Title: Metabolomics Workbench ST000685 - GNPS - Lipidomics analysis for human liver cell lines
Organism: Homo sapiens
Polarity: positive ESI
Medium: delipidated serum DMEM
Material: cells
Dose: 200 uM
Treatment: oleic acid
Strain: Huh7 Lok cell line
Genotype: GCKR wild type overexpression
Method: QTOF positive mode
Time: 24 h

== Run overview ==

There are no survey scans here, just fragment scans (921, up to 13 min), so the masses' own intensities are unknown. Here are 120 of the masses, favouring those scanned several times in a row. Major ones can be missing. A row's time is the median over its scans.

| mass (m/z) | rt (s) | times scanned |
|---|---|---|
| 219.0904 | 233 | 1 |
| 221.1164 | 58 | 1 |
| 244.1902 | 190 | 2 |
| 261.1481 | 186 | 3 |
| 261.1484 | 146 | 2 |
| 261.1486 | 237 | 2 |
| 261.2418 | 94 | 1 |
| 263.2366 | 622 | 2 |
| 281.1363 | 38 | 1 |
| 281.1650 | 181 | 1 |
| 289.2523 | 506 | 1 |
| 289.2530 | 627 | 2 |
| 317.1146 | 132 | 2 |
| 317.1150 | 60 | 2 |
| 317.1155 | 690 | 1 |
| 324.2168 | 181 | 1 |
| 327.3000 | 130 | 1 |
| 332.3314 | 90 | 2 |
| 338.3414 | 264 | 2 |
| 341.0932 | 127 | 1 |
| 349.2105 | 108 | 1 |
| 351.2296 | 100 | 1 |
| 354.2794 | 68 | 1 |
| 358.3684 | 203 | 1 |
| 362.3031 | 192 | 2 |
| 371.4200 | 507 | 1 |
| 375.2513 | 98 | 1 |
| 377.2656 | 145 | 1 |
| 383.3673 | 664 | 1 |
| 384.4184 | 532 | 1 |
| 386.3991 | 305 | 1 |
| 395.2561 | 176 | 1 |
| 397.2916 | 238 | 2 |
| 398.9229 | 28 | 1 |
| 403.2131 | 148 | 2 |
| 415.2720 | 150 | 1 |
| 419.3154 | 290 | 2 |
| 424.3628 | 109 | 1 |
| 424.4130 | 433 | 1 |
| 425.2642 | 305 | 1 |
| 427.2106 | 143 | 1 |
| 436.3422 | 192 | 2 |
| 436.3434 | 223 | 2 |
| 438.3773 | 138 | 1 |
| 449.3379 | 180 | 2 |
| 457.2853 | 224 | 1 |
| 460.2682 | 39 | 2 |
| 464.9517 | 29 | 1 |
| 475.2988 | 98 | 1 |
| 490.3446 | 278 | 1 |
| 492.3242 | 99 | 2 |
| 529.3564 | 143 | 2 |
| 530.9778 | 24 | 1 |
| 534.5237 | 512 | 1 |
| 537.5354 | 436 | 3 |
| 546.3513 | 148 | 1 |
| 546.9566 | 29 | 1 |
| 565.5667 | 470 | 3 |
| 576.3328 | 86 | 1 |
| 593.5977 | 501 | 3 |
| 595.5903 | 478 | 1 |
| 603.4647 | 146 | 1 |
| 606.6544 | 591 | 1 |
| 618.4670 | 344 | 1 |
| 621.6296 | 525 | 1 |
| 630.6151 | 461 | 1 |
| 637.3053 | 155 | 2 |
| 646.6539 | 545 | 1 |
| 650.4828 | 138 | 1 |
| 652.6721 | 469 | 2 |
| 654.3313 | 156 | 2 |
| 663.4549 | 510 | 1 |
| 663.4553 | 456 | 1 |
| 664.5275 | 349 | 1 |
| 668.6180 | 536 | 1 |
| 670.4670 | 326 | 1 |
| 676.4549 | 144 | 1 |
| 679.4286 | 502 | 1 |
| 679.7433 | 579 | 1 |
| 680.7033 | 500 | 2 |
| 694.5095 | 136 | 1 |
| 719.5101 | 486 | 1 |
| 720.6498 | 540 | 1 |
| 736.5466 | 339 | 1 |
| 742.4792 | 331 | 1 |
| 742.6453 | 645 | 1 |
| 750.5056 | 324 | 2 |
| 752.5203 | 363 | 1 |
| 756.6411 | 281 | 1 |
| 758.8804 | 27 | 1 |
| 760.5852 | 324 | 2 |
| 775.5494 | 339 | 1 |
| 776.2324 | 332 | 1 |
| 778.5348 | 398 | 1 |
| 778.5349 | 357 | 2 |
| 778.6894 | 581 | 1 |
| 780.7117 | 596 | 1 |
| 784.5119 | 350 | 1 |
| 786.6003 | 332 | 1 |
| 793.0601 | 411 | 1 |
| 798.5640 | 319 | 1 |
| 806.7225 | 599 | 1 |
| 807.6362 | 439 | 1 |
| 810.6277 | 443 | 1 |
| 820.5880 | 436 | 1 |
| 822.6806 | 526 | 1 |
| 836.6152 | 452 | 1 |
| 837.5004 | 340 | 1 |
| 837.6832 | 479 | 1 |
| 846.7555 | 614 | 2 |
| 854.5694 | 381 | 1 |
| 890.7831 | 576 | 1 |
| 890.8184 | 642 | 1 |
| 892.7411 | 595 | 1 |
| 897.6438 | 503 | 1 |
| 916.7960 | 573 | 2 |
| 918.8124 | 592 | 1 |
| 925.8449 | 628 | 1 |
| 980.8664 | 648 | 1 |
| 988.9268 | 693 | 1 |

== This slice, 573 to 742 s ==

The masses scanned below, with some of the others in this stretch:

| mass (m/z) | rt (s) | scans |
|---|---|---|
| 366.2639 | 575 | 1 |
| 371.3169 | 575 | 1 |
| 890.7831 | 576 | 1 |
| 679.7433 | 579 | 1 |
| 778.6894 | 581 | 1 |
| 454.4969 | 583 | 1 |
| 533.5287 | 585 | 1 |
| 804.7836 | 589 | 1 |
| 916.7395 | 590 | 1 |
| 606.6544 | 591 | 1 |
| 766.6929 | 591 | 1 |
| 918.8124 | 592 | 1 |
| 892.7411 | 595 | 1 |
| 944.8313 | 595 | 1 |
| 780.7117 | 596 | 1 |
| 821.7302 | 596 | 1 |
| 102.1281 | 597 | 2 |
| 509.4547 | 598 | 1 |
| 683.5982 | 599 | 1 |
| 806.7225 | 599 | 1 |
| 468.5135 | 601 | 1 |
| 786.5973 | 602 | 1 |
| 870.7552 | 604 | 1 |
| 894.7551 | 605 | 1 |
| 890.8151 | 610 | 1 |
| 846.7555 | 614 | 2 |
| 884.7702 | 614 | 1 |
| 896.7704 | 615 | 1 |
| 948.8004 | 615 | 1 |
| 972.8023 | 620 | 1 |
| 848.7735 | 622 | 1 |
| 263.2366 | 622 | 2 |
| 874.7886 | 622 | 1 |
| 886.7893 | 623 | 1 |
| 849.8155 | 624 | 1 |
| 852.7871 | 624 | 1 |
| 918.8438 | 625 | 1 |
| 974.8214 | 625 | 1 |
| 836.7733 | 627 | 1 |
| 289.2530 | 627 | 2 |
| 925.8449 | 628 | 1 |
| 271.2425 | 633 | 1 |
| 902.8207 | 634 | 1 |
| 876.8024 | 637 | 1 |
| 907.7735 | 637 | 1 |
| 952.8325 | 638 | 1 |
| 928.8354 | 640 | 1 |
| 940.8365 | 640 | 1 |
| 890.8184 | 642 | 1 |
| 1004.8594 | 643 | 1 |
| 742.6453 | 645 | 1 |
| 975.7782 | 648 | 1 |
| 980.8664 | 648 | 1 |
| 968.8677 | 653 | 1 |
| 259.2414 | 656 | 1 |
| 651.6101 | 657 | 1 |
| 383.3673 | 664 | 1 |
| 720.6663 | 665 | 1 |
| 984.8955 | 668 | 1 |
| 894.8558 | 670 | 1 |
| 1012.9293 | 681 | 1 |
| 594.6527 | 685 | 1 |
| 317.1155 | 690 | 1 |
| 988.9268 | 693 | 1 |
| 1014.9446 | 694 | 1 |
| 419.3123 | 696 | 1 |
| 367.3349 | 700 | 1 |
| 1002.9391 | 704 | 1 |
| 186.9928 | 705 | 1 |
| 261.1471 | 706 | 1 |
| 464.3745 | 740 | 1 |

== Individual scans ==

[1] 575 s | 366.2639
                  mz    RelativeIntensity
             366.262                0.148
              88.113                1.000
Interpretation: Tentative composition C21H36NO4+. Confidence 0.63.
Fragment ions:
  88.113 C5H14N+
  366.262 C21H36NO4+ (precursor)

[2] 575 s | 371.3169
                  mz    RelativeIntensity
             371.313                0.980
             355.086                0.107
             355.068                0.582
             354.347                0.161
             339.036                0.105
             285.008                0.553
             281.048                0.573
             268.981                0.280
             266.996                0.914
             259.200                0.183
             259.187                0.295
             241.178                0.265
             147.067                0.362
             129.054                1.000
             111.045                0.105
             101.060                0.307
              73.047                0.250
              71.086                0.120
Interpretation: Fragments with one fitting formula: 111.045 C6H7O2+, 71.086 C5H11+. Formula: undetermined. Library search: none.

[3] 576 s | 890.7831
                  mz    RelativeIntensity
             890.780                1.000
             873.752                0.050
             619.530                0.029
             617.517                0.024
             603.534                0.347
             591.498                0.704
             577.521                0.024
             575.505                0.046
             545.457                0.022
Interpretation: Tentative composition C55H104NO7+.
Fragment ions:
  575.505 C37H67O4+
  591.498 C37H67O5+
  603.534 C39H71O4+
  619.530 C39H71O5+
  873.752 C55H101O7+ loss of NH3
  890.780 C55H104NO7+ (precursor)

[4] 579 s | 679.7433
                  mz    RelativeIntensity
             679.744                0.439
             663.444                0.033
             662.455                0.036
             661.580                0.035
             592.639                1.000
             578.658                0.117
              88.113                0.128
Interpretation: Fragments with one fitting formula: 88.113 C5H14N+. Formula candidates: C45H95N2O+, score 0.35. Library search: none.

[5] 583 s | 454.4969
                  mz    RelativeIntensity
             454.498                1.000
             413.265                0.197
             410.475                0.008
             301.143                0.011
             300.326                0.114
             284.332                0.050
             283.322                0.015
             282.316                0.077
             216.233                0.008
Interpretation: Ion formula C30H64NO+; adduct and structure open. Confidence 0.94.
Fragment ions:
  282.316 C19H40N+
  284.332 C19H42N+
  300.326 C19H42NO+
  454.498 C30H64NO+ (precursor)

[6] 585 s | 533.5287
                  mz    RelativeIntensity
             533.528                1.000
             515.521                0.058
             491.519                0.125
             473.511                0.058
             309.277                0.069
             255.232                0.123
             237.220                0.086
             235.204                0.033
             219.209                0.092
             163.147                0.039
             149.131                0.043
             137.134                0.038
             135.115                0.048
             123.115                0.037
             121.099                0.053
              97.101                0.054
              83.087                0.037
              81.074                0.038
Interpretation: Tentative composition C36H69O2+. Confidence 0.65. Likely class: Fatty Acyls.
Fragment ions:
  97.101 C7H13+
  149.131 C11H17+
  163.147 C12H19+
  219.209 C16H27+
  235.204 C16H27O+
  237.220 C16H29O+
  255.232 C16H31O2+
  309.277 C20H37O2+
  473.511 C34H65+ loss of C2H4O2
  491.519 C34H67O+ loss of C2H2O
  515.521 C36H67O+ loss of H2O
  533.528 C36H69O2+ (precursor)

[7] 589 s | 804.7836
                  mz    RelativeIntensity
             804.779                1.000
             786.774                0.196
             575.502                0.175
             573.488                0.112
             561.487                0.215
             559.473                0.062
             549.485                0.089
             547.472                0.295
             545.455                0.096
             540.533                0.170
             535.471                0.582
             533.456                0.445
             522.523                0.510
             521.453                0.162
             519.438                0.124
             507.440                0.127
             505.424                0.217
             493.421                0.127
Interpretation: Tentative composition C52H102NO4+. Confidence 0.53.
Fragment ions:
  493.421 C31H57O4+
  507.440 C32H59O4+
  521.453 C33H61O4+
  522.523 C34H68NO2+
  535.471 C34H63O4+
  540.533 C34H70NO3+
  549.485 C35H65O4+
  786.774 C52H100NO3+ loss of H2O
  804.779 C52H102NO4+ (precursor)
Structure candidates for C52H101NO4 [M+H]+, most likely first:
  CCCCCCCCC=CCCCCCCCC(=O)OCC(NC(=O)CCCCCCCCCCCCCCC)C(O)CCCCCCCCCCCCCCC (in silico) (0.14)
  none of these (0.86)

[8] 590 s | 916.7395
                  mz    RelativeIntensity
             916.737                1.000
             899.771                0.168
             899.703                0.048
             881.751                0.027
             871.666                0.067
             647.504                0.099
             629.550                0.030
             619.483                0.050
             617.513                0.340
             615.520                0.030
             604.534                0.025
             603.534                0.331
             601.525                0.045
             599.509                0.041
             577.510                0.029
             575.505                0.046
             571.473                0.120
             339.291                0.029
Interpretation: Tentative composition C59H98NO6+.
Fragment ions:
  571.473 C37H63O4+
  603.534 C39H71O4+
  617.513 C39H69O5+
  629.550 C41H73O4+
  647.504 C43H67O4+
  916.737 C59H98NO6+ (precursor)

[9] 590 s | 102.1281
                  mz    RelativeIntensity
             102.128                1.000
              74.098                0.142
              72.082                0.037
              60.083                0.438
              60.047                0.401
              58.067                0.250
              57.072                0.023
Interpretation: Tentative composition C6H16N+. Some main peaks are unassigned, so the spectrum may be mixed.

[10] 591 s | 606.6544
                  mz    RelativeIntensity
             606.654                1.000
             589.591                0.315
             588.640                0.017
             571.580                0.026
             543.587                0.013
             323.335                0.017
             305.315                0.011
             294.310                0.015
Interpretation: Likely inorganic or metal-containing ion. Confidence 0.80.

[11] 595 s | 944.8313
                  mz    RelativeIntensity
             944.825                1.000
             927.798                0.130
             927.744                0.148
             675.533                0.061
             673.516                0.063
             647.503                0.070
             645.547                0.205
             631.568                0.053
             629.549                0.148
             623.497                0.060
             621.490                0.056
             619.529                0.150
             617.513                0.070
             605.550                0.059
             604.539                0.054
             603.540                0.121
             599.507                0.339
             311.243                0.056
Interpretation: Ion formula C59H110NO7+; adduct and structure open. Confidence 0.96. Likely class: Glycerolipids.
Fragment ions:
  599.507 C39H67O4+
  605.550 C39H73O4+
  617.513 C39H69O5+
  619.529 C39H71O5+
  629.549 C41H73O4+
  631.568 C41H75O4+
  645.547 C41H73O5+
  927.798 C59H107O7+ loss of NH3
  944.825 C59H110NO7+ (precursor)

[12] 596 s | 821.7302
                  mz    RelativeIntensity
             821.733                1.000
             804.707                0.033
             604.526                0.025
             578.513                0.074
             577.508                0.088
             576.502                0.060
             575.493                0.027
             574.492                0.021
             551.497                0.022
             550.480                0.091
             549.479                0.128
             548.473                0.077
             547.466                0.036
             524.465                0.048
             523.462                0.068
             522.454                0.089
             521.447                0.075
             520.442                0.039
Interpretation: Formula: undetermined. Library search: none. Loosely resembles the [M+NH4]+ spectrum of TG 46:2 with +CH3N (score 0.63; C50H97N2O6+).

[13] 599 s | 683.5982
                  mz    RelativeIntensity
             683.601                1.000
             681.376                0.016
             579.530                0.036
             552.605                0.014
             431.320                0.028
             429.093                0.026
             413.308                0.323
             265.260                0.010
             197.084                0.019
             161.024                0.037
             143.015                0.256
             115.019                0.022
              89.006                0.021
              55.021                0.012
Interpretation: [M+H]+ of C42H82O4S; a weak lead is octadecyl 3-(3-octadecoxy-3-oxopropyl)sulfanylpropanoate, CCCCCCCCCCCCCCCCCCOC(=O)CCSCCC(=O)OCCCCCCCCCCCCCCCCCC or something close to it. This scan alone may not settle the call. Confidence 0.53.
Fragment ions:
  89.006 C3H5OS+
  143.015 C6H7O2S+
  197.084 C7H17O4S+
  413.308 C24H45O3S+
  431.320 C24H47O4S+
  579.530 C37H71O4+
  683.601 C42H83O4S+ (precursor)

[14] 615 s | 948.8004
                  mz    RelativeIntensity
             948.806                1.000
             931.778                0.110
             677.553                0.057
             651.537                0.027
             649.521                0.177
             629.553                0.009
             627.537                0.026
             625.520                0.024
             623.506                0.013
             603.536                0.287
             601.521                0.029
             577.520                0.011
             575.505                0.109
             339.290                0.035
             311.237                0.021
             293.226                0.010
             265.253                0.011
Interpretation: Ion formula C61H106NO6+; adduct and structure open. Confidence 1.00. Likely class: Glycerolipids.
Fragment ions:
  311.237 C22H31O+
  339.290 C21H39O3+
  575.505 C37H67O4+
  623.506 C41H67O4+
  625.520 C41H69O4+
  649.521 C43H69O4+
  651.537 C43H71O4+
  677.553 C45H73O4+
  931.778 C61H103O6+ loss of NH3
  948.806 C61H106NO6+ (precursor)

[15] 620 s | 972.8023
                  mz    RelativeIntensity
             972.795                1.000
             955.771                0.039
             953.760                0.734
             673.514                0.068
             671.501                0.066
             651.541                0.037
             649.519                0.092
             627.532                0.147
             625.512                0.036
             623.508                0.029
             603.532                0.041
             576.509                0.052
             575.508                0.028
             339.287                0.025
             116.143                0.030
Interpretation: Ion formula C63H106NO6+; adduct and structure open.

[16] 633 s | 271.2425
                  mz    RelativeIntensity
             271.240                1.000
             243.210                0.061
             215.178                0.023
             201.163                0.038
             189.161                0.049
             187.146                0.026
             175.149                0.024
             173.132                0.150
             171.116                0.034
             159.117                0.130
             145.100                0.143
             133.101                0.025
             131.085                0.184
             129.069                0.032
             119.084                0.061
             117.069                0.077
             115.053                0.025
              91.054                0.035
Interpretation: Ion formula C20H31+; adduct and structure open. Confidence 1.00.
Fragment ions:
  91.054 C7H7+
  117.069 C9H9+
  119.084 C9H11+
  129.069 C10H9+
  131.085 C10H11+
  133.101 C10H13+
  145.100 C11H13+
  159.117 C12H15+
  171.116 C13H15+
  173.132 C13H17+ loss of C7H14
  175.149 C13H19+ loss of C7H12
  187.146 C14H19+ loss of C6H12
  201.163 C15H21+ loss of C5H10
  215.178 C16H23+ loss of C4H8
  243.210 C18H27+ loss of C2H4
  271.240 C20H31+ (precursor)

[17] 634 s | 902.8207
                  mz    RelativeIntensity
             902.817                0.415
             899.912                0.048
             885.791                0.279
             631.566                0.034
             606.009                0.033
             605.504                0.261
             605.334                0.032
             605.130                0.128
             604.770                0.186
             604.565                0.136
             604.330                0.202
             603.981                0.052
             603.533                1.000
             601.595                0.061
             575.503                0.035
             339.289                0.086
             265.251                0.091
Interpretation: Ion formula C57H108NO6+; adduct and structure open. Confidence 1.00. Likely class: Glycerolipids.
Fragment ions:
  265.251 C18H33O+
  339.289 C21H39O3+
  601.595 C41H77O2+
  603.533 C39H71O4+
  604.565 C39H74NO3+
  885.791 C57H105O6+ loss of NH3
  902.817 C57H108NO6+ (precursor)

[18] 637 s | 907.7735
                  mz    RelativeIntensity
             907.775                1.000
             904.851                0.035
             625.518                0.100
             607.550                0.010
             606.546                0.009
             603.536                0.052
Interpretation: Tentative composition C57H104NaO6+.
Fragment ions:
  603.536 C39H71O4+
  907.775 C57H104NaO6+ (precursor)

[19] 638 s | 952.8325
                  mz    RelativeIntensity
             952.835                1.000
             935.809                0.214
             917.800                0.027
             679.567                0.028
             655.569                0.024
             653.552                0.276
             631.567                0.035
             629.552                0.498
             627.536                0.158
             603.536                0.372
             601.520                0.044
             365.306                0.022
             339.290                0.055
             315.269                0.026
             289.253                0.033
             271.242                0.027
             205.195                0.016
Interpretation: Ion formula C61H110NO6+; adduct and structure open. Confidence 0.99. Likely class: Glycerolipids.
Fragment ions:
  271.242 C20H31+
  289.253 C20H33O+
  315.269 C22H35O+
  339.290 C21H39O3+
  601.520 C39H69O4+
  627.536 C41H71O4+
  629.552 C41H73O4+
  653.552 C43H73O4+
  655.569 C43H75O4+
  679.567 C45H75O4+
  917.800 C61H105O5+ loss of H2O + NH3
  935.809 C61H107O6+ loss of NH3
  952.835 C61H110NO6+ (precursor)

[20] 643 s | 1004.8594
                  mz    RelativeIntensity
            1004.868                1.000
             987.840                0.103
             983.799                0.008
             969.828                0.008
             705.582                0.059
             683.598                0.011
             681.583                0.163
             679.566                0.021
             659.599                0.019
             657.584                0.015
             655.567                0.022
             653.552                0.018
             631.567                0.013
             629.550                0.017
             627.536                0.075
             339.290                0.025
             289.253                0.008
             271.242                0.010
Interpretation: Lipid: TG 62:8 (C65H110O6, [M+NH4]+).
Fragment ions:
  271.242 C20H31+
  289.253 C20H33O+
  339.290 C21H39O3+
  627.536 C41H71O4+
  629.550 C41H73O4+
  631.567 C41H75O4+
  653.552 C43H73O4+
  655.567 C43H75O4+
  657.584 C43H77O4+
  659.599 C43H79O4+
  679.566 C45H75O4+
  681.583 C45H77O4+
  683.598 C45H79O4+
  705.582 C47H77O4+
  969.828 C65H109O5+ loss of H2O + NH3
  987.840 C65H111O6+ loss of NH3
  1004.868 C65H114NO6+ (precursor)

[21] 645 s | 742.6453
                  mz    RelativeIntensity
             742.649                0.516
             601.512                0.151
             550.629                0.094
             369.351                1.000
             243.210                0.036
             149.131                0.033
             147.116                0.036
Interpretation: Ion formula C51H84NO2+; adduct and structure open. Confidence 1.00. Likely class: Steroids and steroid derivatives.
Fragment ions:
  369.351 C27H45+
  742.649 C51H84NO2+ (precursor)

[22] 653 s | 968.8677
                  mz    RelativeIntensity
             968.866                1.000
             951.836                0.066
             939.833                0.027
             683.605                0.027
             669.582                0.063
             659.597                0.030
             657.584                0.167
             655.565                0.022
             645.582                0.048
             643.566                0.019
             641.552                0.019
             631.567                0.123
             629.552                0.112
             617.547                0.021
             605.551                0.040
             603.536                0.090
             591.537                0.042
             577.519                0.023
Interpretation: Ion formula C62H114NO6+; adduct and structure open. Confidence 0.94. Likely class: Glycerolipids.
Fragment ions:
  577.519 C37H69O4+
  603.536 C39H71O4+
  605.551 C39H73O4+
  617.547 C40H73O4+
  629.552 C41H73O4+
  631.567 C41H75O4+
  641.552 C42H73O4+
  643.566 C42H75O4+
  645.582 C42H77O4+
  655.565 C43H75O4+
  657.584 C43H77O4+
  659.597 C43H79O4+
  669.582 C44H77O4+
  939.833 C61H111O6+ loss of CH3N
  951.836 C62H111O6+ loss of NH3
  968.866 C62H114NO6+ (precursor)

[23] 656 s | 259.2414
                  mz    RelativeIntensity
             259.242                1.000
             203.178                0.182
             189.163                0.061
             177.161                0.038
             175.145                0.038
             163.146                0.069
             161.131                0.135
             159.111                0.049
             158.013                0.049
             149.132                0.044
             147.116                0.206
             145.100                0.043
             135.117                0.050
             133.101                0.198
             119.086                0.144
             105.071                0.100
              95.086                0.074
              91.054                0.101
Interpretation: Ion formula C19H31+; adduct and structure open. Confidence 0.95.
Fragment ions:
  91.054 C7H7+
  95.086 C7H11+
  105.071 C8H9+
  119.086 C9H11+
  133.101 C10H13+
  135.117 C10H15+
  145.100 C11H13+
  147.116 C11H15+
  149.132 C11H17+
  161.131 C12H17+ loss of C7H14
  189.163 C14H21+ loss of C5H10
  203.178 C15H23+ loss of C4H8
  259.242 C19H31+ (precursor)

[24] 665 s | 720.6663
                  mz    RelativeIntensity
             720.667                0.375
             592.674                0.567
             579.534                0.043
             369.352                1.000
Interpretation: Level 3: CE 22:3 | C49H82O2 | [M+NH4]+.
Fragment ions:
  369.352 C27H45+
  720.667 C49H86NO2+ (precursor)

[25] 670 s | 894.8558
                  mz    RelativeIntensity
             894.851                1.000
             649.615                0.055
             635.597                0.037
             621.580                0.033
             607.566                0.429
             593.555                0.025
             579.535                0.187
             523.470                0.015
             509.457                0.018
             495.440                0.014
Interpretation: C56H112NO6+; most likely C56H108O6 as [M+NH4]+. No structure assigned. Confidence 0.98. Likely class: Glycerolipids.
Fragment ions:
  509.457 C32H61O4+
  579.535 C37H71O4+
  607.566 C39H75O4+
  621.580 C40H77O4+
  635.597 C41H79O4+
  649.615 C42H81O4+
  894.851 C56H112NO6+ (precursor)

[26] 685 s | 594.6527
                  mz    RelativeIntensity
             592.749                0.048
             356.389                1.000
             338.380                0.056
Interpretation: Ion formula C40H84NO+; adduct and structure open. Confidence 0.96.
Fragment ions:
  338.380 C23H48N+
  356.389 C23H50NO+

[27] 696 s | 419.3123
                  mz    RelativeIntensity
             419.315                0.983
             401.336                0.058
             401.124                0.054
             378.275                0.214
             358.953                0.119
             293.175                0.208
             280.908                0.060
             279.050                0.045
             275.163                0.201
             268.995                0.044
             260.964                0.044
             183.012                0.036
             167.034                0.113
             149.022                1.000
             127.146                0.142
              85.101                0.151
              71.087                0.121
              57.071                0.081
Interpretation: Fragments with one fitting formula: 85.101 C6H13+. Formula: undetermined. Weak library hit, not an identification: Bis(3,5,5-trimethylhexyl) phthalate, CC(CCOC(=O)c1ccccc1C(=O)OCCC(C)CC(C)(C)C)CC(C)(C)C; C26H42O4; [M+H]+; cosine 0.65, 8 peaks.

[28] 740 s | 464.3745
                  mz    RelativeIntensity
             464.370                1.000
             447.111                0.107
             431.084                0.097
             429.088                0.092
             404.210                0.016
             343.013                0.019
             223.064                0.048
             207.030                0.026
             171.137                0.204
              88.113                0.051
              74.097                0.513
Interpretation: Tentative composition C28H50NO4+. Confidence 0.76. Likely class: Steroids and steroid derivatives.
Fragment ions:
  74.097 C4H12N+
  88.113 C5H14N+
  171.137 C10H19O2+
  464.370 C28H50NO4+ (precursor)

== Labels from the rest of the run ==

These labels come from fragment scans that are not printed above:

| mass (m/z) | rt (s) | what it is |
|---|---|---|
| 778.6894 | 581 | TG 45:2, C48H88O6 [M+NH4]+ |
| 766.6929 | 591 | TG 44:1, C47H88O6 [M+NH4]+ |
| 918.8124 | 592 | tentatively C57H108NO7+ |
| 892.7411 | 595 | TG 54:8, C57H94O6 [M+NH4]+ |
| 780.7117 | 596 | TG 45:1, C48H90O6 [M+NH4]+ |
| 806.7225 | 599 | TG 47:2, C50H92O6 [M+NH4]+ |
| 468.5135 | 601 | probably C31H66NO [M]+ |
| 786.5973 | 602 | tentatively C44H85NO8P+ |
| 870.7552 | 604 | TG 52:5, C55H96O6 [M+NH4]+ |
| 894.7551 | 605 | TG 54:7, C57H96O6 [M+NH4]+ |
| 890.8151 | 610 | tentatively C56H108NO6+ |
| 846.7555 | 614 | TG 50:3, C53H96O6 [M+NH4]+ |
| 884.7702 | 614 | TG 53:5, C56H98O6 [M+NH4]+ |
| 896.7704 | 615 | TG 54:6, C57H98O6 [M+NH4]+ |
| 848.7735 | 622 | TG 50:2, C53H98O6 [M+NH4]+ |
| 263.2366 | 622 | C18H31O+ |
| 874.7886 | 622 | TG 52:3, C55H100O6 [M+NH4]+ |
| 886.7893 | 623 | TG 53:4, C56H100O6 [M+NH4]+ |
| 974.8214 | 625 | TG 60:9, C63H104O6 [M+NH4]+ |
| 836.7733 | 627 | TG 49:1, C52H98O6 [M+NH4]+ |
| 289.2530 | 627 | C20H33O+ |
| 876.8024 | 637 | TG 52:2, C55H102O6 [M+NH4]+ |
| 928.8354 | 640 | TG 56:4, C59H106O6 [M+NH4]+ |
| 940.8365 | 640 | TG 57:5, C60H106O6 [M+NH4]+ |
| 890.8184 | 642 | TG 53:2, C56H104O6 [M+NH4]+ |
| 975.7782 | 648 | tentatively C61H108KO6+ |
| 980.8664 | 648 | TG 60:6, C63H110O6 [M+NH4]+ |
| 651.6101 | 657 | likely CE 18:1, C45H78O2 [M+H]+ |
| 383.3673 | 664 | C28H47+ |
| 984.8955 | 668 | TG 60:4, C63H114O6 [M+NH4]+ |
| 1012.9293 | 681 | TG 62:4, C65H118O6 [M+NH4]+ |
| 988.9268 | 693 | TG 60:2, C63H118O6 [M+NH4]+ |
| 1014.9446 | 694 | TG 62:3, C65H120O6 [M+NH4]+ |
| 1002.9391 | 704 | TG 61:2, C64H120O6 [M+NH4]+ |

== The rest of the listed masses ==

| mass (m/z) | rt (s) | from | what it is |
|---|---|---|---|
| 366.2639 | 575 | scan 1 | tentatively C21H36NO4+ |
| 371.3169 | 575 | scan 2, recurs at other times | unassigned (perhaps background, or a peak's tail) |
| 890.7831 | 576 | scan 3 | tentatively C55H104NO7+ |
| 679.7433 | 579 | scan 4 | unassigned |
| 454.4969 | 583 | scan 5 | C30H64NO+ |
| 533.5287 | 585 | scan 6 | tentatively C36H69O2+ |
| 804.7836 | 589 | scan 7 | tentatively C52H102NO4+ |
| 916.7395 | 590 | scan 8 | tentatively C59H98NO6+ |
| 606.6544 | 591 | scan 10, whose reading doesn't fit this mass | unassigned |
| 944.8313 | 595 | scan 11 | C59H110NO7+ |
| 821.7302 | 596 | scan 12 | unassigned |
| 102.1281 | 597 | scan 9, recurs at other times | tentatively C6H16N+ (the spectrum may be mixed) (perhaps background, or a peak's tail) |
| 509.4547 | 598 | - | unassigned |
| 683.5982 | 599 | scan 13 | tentatively octadecyl 3-(3-octadecoxy-3-oxopropyl)sulfanylpropanoate or an isomer, C42H82O4S [M+H]+, usually a lab contaminant |
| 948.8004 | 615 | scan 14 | C61H106NO6+ |
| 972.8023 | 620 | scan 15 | probably C63H106NO6+ |
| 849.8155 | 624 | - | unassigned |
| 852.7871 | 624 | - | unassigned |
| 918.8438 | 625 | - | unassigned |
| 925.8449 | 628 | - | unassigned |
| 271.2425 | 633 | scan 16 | C20H31+ |
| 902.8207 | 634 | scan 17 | C57H108NO6+ |
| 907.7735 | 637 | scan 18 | tentatively C57H104NaO6+ |
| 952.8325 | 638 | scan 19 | C61H110NO6+ |
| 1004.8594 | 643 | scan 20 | TG 62:8, C65H110O6 [M+NH4]+ |
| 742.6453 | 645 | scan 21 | C51H84NO2+ |
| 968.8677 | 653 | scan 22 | C62H114NO6+ |
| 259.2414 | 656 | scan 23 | C19H31+ |
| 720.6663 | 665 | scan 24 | CE 22:3, C49H82O2 [M+NH4]+ |
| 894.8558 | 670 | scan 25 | probably C56H108O6 [M+NH4]+ |
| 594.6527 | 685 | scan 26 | C40H84NO+ |
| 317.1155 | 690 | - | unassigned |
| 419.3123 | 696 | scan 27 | unassigned |
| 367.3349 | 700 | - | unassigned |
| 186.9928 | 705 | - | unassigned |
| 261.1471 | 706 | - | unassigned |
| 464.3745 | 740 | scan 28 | tentatively C28H50NO4+ |